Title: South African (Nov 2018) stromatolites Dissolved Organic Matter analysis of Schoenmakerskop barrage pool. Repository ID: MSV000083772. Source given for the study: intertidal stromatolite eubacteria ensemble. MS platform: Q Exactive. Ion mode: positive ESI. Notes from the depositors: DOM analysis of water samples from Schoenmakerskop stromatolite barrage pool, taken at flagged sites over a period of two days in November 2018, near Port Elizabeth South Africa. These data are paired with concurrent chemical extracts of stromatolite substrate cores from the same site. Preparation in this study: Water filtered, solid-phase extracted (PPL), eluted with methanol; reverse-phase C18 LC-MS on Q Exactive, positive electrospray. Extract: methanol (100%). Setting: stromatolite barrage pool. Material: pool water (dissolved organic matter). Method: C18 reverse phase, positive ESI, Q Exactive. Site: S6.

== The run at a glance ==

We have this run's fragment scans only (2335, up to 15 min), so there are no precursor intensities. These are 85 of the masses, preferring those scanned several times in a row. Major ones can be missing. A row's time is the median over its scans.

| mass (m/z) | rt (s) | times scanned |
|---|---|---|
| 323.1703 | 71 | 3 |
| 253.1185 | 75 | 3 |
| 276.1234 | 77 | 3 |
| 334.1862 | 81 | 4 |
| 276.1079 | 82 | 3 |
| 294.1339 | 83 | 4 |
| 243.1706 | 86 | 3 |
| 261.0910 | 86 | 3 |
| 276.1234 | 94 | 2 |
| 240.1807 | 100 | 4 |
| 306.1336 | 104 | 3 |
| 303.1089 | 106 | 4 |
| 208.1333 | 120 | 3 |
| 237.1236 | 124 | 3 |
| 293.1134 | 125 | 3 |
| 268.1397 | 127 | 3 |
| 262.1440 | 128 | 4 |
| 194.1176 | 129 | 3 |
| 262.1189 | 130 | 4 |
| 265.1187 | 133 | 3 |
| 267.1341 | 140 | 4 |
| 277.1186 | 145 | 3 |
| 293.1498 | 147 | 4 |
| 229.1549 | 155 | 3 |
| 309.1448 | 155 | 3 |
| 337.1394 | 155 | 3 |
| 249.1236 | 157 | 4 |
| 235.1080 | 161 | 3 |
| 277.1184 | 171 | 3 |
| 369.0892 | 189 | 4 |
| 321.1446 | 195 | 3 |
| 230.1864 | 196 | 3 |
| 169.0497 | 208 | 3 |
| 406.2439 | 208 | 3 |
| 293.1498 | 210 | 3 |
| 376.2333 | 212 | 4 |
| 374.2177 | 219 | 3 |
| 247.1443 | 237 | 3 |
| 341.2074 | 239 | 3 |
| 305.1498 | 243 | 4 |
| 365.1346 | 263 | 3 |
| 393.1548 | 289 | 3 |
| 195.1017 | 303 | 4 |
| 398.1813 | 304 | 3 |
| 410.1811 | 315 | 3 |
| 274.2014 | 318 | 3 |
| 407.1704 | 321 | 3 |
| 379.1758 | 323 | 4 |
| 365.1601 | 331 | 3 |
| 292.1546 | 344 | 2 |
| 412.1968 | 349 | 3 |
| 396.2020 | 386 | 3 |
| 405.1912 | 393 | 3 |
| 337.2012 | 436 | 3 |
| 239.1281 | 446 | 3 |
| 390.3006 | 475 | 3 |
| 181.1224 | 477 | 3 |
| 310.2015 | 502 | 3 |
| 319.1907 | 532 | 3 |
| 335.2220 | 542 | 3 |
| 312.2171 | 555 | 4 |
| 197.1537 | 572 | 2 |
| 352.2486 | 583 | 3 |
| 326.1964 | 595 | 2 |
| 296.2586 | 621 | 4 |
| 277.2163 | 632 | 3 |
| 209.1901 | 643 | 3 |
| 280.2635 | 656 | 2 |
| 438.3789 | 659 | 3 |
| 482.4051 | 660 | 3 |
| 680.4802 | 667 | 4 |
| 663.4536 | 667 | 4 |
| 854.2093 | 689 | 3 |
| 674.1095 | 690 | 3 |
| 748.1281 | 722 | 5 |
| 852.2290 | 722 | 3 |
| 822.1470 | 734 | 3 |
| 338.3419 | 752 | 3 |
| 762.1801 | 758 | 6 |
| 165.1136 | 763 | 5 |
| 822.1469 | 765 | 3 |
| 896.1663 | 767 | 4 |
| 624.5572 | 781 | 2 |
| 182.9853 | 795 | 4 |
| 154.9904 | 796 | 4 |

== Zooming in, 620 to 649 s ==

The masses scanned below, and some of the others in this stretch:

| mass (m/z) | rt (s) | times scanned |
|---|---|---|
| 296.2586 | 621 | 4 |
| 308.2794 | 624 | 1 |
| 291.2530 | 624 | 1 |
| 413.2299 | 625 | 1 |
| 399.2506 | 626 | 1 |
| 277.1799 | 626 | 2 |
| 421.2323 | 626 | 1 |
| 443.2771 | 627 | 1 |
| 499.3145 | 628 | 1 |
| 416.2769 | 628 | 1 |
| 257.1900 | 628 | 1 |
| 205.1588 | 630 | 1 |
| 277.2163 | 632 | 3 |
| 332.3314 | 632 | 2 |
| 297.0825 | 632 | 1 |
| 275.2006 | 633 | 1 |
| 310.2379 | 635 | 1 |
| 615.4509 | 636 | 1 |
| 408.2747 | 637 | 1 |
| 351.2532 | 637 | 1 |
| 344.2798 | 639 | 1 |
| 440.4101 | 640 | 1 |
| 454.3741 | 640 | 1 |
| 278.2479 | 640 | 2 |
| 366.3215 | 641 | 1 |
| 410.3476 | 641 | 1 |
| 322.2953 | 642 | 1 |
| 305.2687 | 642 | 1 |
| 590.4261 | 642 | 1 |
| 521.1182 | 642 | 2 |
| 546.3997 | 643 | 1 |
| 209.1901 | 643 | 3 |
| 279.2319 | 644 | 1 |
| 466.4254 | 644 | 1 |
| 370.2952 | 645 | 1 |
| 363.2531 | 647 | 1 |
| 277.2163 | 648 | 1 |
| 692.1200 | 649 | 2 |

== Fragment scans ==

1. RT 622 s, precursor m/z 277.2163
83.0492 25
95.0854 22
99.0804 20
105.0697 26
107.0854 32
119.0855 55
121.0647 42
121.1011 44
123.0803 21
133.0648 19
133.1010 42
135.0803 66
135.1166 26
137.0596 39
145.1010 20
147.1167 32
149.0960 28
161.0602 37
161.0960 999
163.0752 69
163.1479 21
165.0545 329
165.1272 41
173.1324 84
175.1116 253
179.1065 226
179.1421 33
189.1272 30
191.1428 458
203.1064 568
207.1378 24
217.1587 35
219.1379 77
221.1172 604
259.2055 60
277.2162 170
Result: The ion is C18H29O2+. (p = 1.00).
Fragment ions:
119.0855: C9H11+
121.0647: C8H9O+
135.0803: C9H11O+
161.0960: C11H13O+
163.0752: C10H11O2+
165.1272: C11H17O+
173.1324: C13H17+
175.1116: C12H15O+
179.1065: C11H15O2+ (C7H14 lost)
191.1428: C13H19O+ (C5H10O lost)
219.1379: C14H19O2+ (C4H10 lost)
259.2055: C18H27O+ (H2O lost)
277.2162: precursor

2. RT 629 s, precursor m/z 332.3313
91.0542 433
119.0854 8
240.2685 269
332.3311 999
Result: Benzyl-dimethyl-tetradecylammonium, CCCCCCCCCCCCCC[N+](C)(C)Cc1ccccc1 or a close isomer (C23H42N, [M]+). (p = 0.99).
Fragment ions:
91.0542: C7H7+
240.2685: C16H34N+ (C7H8 lost)
332.3311: precursor

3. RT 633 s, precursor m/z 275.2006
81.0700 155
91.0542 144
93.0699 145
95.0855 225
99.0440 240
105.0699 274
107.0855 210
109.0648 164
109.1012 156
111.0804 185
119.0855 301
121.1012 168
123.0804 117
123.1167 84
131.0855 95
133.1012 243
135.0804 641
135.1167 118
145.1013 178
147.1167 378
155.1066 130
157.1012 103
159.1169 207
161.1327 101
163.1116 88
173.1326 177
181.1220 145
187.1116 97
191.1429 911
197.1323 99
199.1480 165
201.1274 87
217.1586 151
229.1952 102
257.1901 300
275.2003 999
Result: The ion is C18H27O2+. (p = 1.00).
Fragment ions:
81.0700: C6H9+
91.0542: C7H7+
93.0699: C7H9+
95.0855: C7H11+
99.0440: C5H7O2+
105.0699: C8H9+
107.0855: C8H11+
109.0648: C7H9O+
109.1012: C8H13+
111.0804: C7H11O+
119.0855: C9H11+
123.1167: C9H15+
131.0855: C10H11+
135.0804: C9H11O+
135.1167: C10H15+
145.1013: C11H13+
147.1167: C11H15+
155.1066: C9H15O2+
157.1012: C12H13+
159.1169: C12H15+
161.1327: C12H17+
163.1116: C11H15O+
173.1326: C13H17+
181.1220: C11H17O2+ (C7H10 lost)
187.1116: C13H15O+ (C5H12O lost)
191.1429: C13H19O+ (C5H8O lost)
197.1323: C15H17+
199.1480: C15H19+ (C3H8O2 lost)
201.1274: C14H17O+ (C4H10O lost)
217.1586: C15H21O+ (C3H6O lost)
229.1952: C17H25+ (CH2O2 lost)
257.1901: C18H25O+ (H2O lost)
275.2003: precursor

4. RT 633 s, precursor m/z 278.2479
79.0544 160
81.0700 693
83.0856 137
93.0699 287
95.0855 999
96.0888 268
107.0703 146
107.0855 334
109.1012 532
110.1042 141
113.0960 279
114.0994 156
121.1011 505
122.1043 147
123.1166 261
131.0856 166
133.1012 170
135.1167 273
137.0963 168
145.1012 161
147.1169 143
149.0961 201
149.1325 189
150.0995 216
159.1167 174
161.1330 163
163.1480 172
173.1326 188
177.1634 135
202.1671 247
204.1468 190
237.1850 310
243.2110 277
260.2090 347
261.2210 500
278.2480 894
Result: The ion is C18H32NO+. (p = 0.94).
Fragment ions:
79.0544: C6H7+
81.0700: C6H9+
83.0856: C6H11+
93.0699: C7H9+
95.0855: C7H11+
107.0855: C8H11+
109.1012: C8H13+
113.0960: C7H13O+
123.1166: C9H15+
131.0856: C10H11+
135.1167: C10H15+
137.0963: C9H13O+
145.1012: C11H13+
147.1169: C11H15+
149.0961: C10H13O+
149.1325: C11H17+
161.1330: C12H17+
163.1480: C12H19+
177.1634: C13H21+
243.2110: C18H27+ (H2O + NH3 lost)
261.2210: C18H29O+ (NH3 lost)
278.2480: precursor

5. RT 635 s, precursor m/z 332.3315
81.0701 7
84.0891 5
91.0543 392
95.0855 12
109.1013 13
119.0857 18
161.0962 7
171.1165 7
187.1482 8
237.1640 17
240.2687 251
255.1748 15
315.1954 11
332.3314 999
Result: The ion is C23H42N+. (p = 1.00).
Fragment ions:
91.0543: C7H7+
119.0857: C9H11+
240.2687: C16H34N+ (C7H8 lost)
332.3314: precursor

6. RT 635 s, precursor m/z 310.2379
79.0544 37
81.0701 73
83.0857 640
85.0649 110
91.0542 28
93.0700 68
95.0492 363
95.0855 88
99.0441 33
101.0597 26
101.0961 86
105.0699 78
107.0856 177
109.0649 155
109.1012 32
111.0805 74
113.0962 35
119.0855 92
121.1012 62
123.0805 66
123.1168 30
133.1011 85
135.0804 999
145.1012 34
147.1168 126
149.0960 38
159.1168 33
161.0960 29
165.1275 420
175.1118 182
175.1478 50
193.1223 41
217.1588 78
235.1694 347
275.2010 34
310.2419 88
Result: The ion is C18H32NO3+. (p = 0.97).
Fragment ions:
81.0701: C6H9+
83.0857: C6H11+
85.0649: C5H9O+
93.0700: C7H9+
95.0492: C6H7O+
95.0855: C7H11+
101.0961: C6H13O+
105.0699: C8H9+
107.0856: C8H11+
109.0649: C7H9O+
111.0805: C7H11O+
119.0855: C9H11+
135.0804: C9H11O+
147.1168: C11H15+
165.1275: C11H17O+
175.1478: C13H19+
193.1223: C12H17O2+
217.1588: C15H21O+
235.1694: C15H23O2+ (C3H9NO lost)

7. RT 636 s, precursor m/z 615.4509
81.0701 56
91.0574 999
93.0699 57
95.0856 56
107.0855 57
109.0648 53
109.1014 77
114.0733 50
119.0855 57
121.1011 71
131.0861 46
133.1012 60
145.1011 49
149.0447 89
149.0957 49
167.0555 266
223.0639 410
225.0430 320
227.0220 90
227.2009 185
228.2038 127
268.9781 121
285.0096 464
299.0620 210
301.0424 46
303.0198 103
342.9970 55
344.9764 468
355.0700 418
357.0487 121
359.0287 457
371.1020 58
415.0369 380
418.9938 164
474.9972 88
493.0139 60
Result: Best ion formula, uncertain: C30H64NO11+. What was isolated is the M+1 isotope of that ion.

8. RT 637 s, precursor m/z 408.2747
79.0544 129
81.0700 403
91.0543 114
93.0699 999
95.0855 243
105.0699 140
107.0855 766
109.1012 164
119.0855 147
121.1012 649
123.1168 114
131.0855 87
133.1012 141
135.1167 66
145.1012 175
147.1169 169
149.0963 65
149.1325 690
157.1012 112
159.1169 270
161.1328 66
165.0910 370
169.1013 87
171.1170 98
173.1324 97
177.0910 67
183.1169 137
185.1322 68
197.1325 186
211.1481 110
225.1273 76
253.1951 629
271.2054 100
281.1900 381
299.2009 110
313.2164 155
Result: Ion C23H38NO5+, likely [M+NH4]+ of C23H34O5; structure open. (p = 0.98).
Fragment ions:
79.0544: C6H7+
81.0700: C6H9+
91.0543: C7H7+
93.0699: C7H9+
95.0855: C7H11+
105.0699: C8H9+
107.0855: C8H11+
109.1012: C8H13+
119.0855: C9H11+
123.1168: C9H15+
131.0855: C10H11+
135.1167: C10H15+
145.1012: C11H13+
147.1169: C11H15+
149.0963: C10H13O+
149.1325: C11H17+
157.1012: C12H13+
159.1169: C12H15+
161.1328: C12H17+
165.0910: C10H13O2+
169.1013: C13H13+
171.1170: C13H15+
173.1324: C13H17+
177.0910: C11H13O2+
183.1169: C14H15+
185.1322: C14H17+
197.1325: C15H17+
211.1481: C16H19+
271.2054: C19H27O+
281.1900: C20H25O+
299.2009: C20H27O2+
313.2164: C21H29O2+

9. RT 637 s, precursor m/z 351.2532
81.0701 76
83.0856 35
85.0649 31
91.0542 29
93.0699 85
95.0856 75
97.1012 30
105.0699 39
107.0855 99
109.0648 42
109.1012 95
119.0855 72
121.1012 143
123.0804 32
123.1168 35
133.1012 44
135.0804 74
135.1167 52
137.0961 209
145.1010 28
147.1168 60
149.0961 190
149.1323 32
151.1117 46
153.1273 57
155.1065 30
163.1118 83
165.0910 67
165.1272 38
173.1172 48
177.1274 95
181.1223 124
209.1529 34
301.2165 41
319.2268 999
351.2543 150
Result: Ion C21H35O4+, likely [M+H]+ of C21H34O4; structure open. (p = 0.74).
Fragment ions:
81.0701: C6H9+
93.0699: C7H9+
95.0856: C7H11+
107.0855: C8H11+
109.0648: C7H9O+
109.1012: C8H13+
119.0855: C9H11+
135.0804: C9H11O+
135.1167: C10H15+
137.0961: C9H13O+
147.1168: C11H15+
149.0961: C10H13O+
151.1117: C10H15O+
153.1273: C10H17O+
163.1118: C11H15O+
165.0910: C10H13O2+
173.1172: C9H17O3+
177.1274: C12H17O+
181.1223: C11H17O2+
301.2165: C20H29O2+
319.2268: C20H31O3+ (CH4O lost)
351.2543: precursor

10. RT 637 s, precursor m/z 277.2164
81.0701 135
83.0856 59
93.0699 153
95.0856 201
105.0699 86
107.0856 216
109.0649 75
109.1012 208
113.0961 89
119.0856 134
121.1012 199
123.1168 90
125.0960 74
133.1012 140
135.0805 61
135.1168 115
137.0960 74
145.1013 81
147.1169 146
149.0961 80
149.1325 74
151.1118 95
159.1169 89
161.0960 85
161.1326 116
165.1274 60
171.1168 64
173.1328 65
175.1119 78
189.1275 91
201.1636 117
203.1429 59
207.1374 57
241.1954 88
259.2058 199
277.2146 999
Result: The ion is C18H29O2+. (p = 1.00).
Fragment ions:
81.0701: C6H9+
83.0856: C6H11+
93.0699: C7H9+
95.0856: C7H11+
105.0699: C8H9+
107.0856: C8H11+
109.0649: C7H9O+
109.1012: C8H13+
113.0961: C7H13O+
119.0856: C9H11+
123.1168: C9H15+
125.0960: C8H13O+
135.0805: C9H11O+
135.1168: C10H15+
137.0960: C9H13O+
145.1013: C11H13+
147.1169: C11H15+
149.0961: C10H13O+
149.1325: C11H17+
151.1118: C10H15O+
159.1169: C12H15+
161.0960: C11H13O+
161.1326: C12H17+
165.1274: C11H17O+
173.1328: C13H17+
175.1119: C12H15O+
189.1275: C13H17O+ (C5H12O lost)
201.1636: C15H21+ (C3H8O2 lost)
203.1429: C14H19O+ (C4H10O lost)
207.1374: C13H19O2+ (C5H10 lost)
241.1954: C18H25+ (2 H2O lost)
259.2058: C18H27O+ (H2O lost)
277.2146: precursor

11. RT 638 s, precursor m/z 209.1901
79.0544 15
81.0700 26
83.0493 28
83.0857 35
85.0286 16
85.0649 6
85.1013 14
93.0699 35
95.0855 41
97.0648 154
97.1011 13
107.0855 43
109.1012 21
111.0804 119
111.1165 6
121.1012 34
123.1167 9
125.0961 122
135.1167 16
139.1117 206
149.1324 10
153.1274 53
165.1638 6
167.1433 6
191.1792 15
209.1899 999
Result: The ion is C14H25O+. (p = 1.00).
Fragment ions:
79.0544: C6H7+
81.0700: C6H9+
83.0493: C5H7O+
83.0857: C6H11+
85.1013: C6H13+
93.0699: C7H9+
95.0855: C7H11+
97.0648: C6H9O+
97.1011: C7H13+
107.0855: C8H11+
109.1012: C8H13+
111.0804: C7H11O+ (C7H14 lost)
123.1167: C9H15+ (C5H10O lost)
125.0961: C8H13O+ (C6H12 lost)
135.1167: C10H15+ (C4H10O lost)
139.1117: C9H15O+ (C5H10 lost)
149.1324: C11H17+ (C3H8O lost)
153.1274: C10H17O+ (C4H8 lost)
191.1792: C14H23+ (H2O lost)
209.1899: precursor

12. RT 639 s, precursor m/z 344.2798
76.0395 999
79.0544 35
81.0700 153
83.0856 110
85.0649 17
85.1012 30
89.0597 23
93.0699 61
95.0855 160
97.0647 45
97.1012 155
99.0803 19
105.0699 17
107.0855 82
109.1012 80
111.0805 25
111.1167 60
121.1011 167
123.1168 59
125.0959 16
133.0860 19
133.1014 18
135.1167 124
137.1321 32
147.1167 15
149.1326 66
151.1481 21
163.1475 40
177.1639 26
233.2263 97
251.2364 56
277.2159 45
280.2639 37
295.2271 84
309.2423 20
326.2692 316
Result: The ion is C19H38NO4+. (p = 1.00).
Fragment ions:
76.0395: C2H6NO2+
81.0700: C6H9+
83.0856: C6H11+
93.0699: C7H9+
95.0855: C7H11+
97.0647: C6H9O+
97.1012: C7H13+
107.0855: C8H11+
109.1012: C8H13+
111.1167: C8H15+
123.1168: C9H15+
135.1167: C10H15+
149.1326: C11H17+
233.2263: C17H29+
251.2364: C17H31O+ (C2H7NO3 lost)
277.2159: C18H29O2+
295.2271: C18H31O3+
326.2692: C19H36NO3+ (H2O lost)

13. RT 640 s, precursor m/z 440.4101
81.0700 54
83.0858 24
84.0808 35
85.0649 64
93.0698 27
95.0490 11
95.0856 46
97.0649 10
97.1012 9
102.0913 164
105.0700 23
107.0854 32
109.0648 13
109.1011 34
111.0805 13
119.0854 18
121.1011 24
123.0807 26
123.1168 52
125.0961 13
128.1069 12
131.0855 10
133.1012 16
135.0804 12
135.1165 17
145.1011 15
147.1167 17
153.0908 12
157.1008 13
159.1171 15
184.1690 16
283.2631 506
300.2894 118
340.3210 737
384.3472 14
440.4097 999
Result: Ion C27H54NO3+, likely [M+H]+ of C27H53NO3; structure open. (p = 0.94).
Ranked candidates for C27H53NO3 [M+H]+:
CCCCCCCCCCCCCCCC(=O)OCCN1C(C)(C)CC(O)CC1(C)C (in silico) 20%
something else 80%
Fragment ions:
81.0700: C6H9+
84.0808: C5H10N+
85.0649: C5H9O+
95.0856: C7H11+
102.0913: C5H12NO+
107.0854: C8H11+
109.1011: C8H13+
123.1168: C9H15+
283.2631: C18H35O2+
300.2894: C18H38NO2+
340.3210: C21H42NO2+
440.4097: precursor

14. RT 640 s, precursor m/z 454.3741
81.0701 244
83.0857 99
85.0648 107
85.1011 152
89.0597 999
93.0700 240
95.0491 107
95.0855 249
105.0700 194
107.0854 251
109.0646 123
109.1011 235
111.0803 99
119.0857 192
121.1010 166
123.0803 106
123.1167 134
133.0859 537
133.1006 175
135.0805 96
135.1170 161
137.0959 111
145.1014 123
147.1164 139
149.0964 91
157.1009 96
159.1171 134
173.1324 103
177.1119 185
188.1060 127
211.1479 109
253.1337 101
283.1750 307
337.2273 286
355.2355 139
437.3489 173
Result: Ion C23H52NO7+, likely [M+NH4]+ of C23H48O7; structure open. (p = 0.97).
Ranked candidates for C23H48O7 [M+NH4]+:
CCCCCCCCCCCOCCOCCOCCOCCOCCOCCO 29%
something else 71%
Fragment ions:
81.0701: C6H9+
83.0857: C6H11+
85.0648: C5H9O+
85.1011: C6H13+
89.0597: C4H9O2+
93.0700: C7H9+
95.0491: C6H7O+
95.0855: C7H11+
105.0700: C8H9+
107.0854: C8H11+
109.0646: C7H9O+
109.1011: C8H13+
111.0803: C7H11O+
119.0857: C9H11+
123.1167: C9H15+
135.0805: C9H11O+
135.1170: C10H15+
137.0959: C9H13O+
145.1014: C11H13+
147.1164: C11H15+
149.0964: C10H13O+
157.1009: C12H13+
159.1171: C12H15+
173.1324: C13H17+
177.1119: C8H17O4+
211.1479: C16H19+
283.1750: C12H27O7+
437.3489: C23H49O7+ (NH3 lost)

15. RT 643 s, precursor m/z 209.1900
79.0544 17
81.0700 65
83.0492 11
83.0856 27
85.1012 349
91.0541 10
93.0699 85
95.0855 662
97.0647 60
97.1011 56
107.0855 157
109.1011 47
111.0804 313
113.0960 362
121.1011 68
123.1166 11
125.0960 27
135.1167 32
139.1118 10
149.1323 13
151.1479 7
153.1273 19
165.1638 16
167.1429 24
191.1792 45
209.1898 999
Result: The ion is C14H25O+. (p = 1.00).
Fragment ions:
81.0700: C6H9+
83.0856: C6H11+
85.1012: C6H13+
93.0699: C7H9+
95.0855: C7H11+
97.0647: C6H9O+
97.1011: C7H13+
107.0855: C8H11+
109.1011: C8H13+
111.0804: C7H11O+ (C7H14 lost)
113.0960: C7H13O+ (C7H12 lost)
125.0960: C8H13O+ (C6H12 lost)
135.1167: C10H15+ (C4H10O lost)
191.1792: C14H23+ (H2O lost)
209.1898: precursor

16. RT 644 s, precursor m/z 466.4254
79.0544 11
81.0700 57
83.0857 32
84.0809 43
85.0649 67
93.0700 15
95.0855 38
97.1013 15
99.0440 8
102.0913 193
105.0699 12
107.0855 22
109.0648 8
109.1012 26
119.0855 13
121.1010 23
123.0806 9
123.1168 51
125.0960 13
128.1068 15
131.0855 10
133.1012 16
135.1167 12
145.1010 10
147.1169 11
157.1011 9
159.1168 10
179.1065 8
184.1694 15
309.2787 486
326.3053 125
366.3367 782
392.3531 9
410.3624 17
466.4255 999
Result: The ion is C29H56NO3+. (p = 0.97).
Fragment ions:
81.0700: C6H9+
83.0857: C6H11+
84.0809: C5H10N+
85.0649: C5H9O+
95.0855: C7H11+
102.0913: C5H12NO+
123.1168: C9H15+
309.2787: C20H37O2+
326.3053: C20H40NO2+
366.3367: C23H44NO2+
466.4255: precursor

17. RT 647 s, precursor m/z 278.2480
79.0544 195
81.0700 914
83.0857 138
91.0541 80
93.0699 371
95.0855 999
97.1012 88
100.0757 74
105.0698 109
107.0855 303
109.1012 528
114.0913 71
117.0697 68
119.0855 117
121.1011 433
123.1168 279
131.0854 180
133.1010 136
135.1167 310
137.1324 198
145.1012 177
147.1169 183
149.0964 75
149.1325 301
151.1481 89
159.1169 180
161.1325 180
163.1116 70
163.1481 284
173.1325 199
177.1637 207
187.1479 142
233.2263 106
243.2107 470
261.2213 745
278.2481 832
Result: The ion is C18H32NO+. (p = 0.96).
Fragment ions:
79.0544: C6H7+
81.0700: C6H9+
83.0857: C6H11+
91.0541: C7H7+
93.0699: C7H9+
95.0855: C7H11+
97.1012: C7H13+
100.0757: C5H10NO+
105.0698: C8H9+
107.0855: C8H11+
109.1012: C8H13+
114.0913: C6H12NO+
117.0697: C9H9+
119.0855: C9H11+
123.1168: C9H15+
131.0854: C10H11+
135.1167: C10H15+
137.1324: C10H17+
145.1012: C11H13+
147.1169: C11H15+
149.0964: C10H13O+
149.1325: C11H17+
151.1481: C11H19+
161.1325: C12H17+
163.1116: C11H15O+
163.1481: C12H19+
177.1637: C13H21+
233.2263: C17H29+ (CH3NO lost)
243.2107: C18H27+ (H2O + NH3 lost)
261.2213: C18H29O+ (NH3 lost)
278.2481: precursor

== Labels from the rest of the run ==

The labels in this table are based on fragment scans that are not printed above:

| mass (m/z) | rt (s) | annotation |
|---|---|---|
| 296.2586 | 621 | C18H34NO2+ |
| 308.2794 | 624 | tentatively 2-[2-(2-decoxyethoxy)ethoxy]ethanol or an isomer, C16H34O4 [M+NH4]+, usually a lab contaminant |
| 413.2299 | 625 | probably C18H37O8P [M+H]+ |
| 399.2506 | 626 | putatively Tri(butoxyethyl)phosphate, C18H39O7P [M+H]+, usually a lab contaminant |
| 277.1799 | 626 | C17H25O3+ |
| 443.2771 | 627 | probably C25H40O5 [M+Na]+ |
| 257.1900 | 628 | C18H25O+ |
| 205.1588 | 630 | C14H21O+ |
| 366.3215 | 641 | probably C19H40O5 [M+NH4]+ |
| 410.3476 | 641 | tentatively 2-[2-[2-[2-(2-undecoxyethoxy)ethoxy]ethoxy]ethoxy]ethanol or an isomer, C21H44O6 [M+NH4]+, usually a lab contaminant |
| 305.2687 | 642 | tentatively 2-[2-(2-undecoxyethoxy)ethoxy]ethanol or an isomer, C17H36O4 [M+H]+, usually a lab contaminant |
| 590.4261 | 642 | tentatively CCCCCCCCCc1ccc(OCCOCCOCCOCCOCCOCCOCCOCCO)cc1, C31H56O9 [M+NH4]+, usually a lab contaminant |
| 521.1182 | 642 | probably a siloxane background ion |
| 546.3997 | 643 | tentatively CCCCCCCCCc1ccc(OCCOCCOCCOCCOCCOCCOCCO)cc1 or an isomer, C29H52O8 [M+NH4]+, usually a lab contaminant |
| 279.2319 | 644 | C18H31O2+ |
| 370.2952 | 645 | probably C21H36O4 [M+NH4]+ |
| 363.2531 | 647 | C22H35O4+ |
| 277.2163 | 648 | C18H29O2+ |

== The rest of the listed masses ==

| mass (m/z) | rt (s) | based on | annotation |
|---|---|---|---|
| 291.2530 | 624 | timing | probably [M+H]+ of the molecule that gives 308.2794 (tentatively 2-[2-(2-decoxyethoxy)ethoxy]ethanol or an isomer), usually a lab contaminant |
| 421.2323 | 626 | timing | probably [M+Na]+ of the molecule that gives 399.2506 (putatively Tri(butoxyethyl)phosphate), usually a lab contaminant |
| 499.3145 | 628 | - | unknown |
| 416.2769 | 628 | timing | probably [M+NH4]+ of the molecule that gives 399.2506 (putatively Tri(butoxyethyl)phosphate), usually a lab contaminant |
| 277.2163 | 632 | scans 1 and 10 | C18H29O2+ |
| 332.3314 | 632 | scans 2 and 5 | Benzyl-dimethyl-tetradecylammonium or an isomer, C23H42N [M]+, usually a lab contaminant |
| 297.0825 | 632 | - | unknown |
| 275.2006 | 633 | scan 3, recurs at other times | C18H27O2+ (perhaps background, or a peak's tail) |
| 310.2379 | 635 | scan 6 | C18H32NO3+ |
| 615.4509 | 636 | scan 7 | perhaps an isotope peak of C30H64NO11+ |
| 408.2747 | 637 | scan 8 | probably C23H34O5 [M+NH4]+ |
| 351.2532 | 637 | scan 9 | probably C21H34O4 [M+H]+ |
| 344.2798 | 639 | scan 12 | C19H38NO4+ |
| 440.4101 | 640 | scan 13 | probably C27H53NO3 [M+H]+ |
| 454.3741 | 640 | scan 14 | probably C23H48O7 [M+NH4]+ |
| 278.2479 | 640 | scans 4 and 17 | C18H32NO+ |
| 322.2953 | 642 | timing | probably [M+NH4]+ of the molecule that gives 305.2687 (tentatively 2-[2-(2-undecoxyethoxy)ethoxy]ethanol or an isomer), usually a lab contaminant |
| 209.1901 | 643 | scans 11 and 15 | C14H25O+ |
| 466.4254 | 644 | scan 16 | C29H56NO3+ |
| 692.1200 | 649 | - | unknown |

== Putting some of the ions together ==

- At 624 s, 2 masses probably come from one molecule, tentatively 2-[2-(2-decoxyethoxy)ethoxy]ethanol or an isomer (C16H34O4), usually a lab contaminant: 308.2794 [M+NH4]+ and 291.2530 [M+H]+.
- At 626 s, 3 masses probably come from one molecule, putatively Tri(butoxyethyl)phosphate (C18H39O7P), usually a lab contaminant: 399.2506 [M+H]+, 421.2323 [M+Na]+ and 416.2769 [M+NH4]+.
- At 642 s, 2 masses probably come from one molecule, tentatively 2-[2-(2-undecoxyethoxy)ethoxy]ethanol or an isomer (C17H36O4), usually a lab contaminant: 305.2687 [M+H]+ and 322.2953 [M+NH4]+.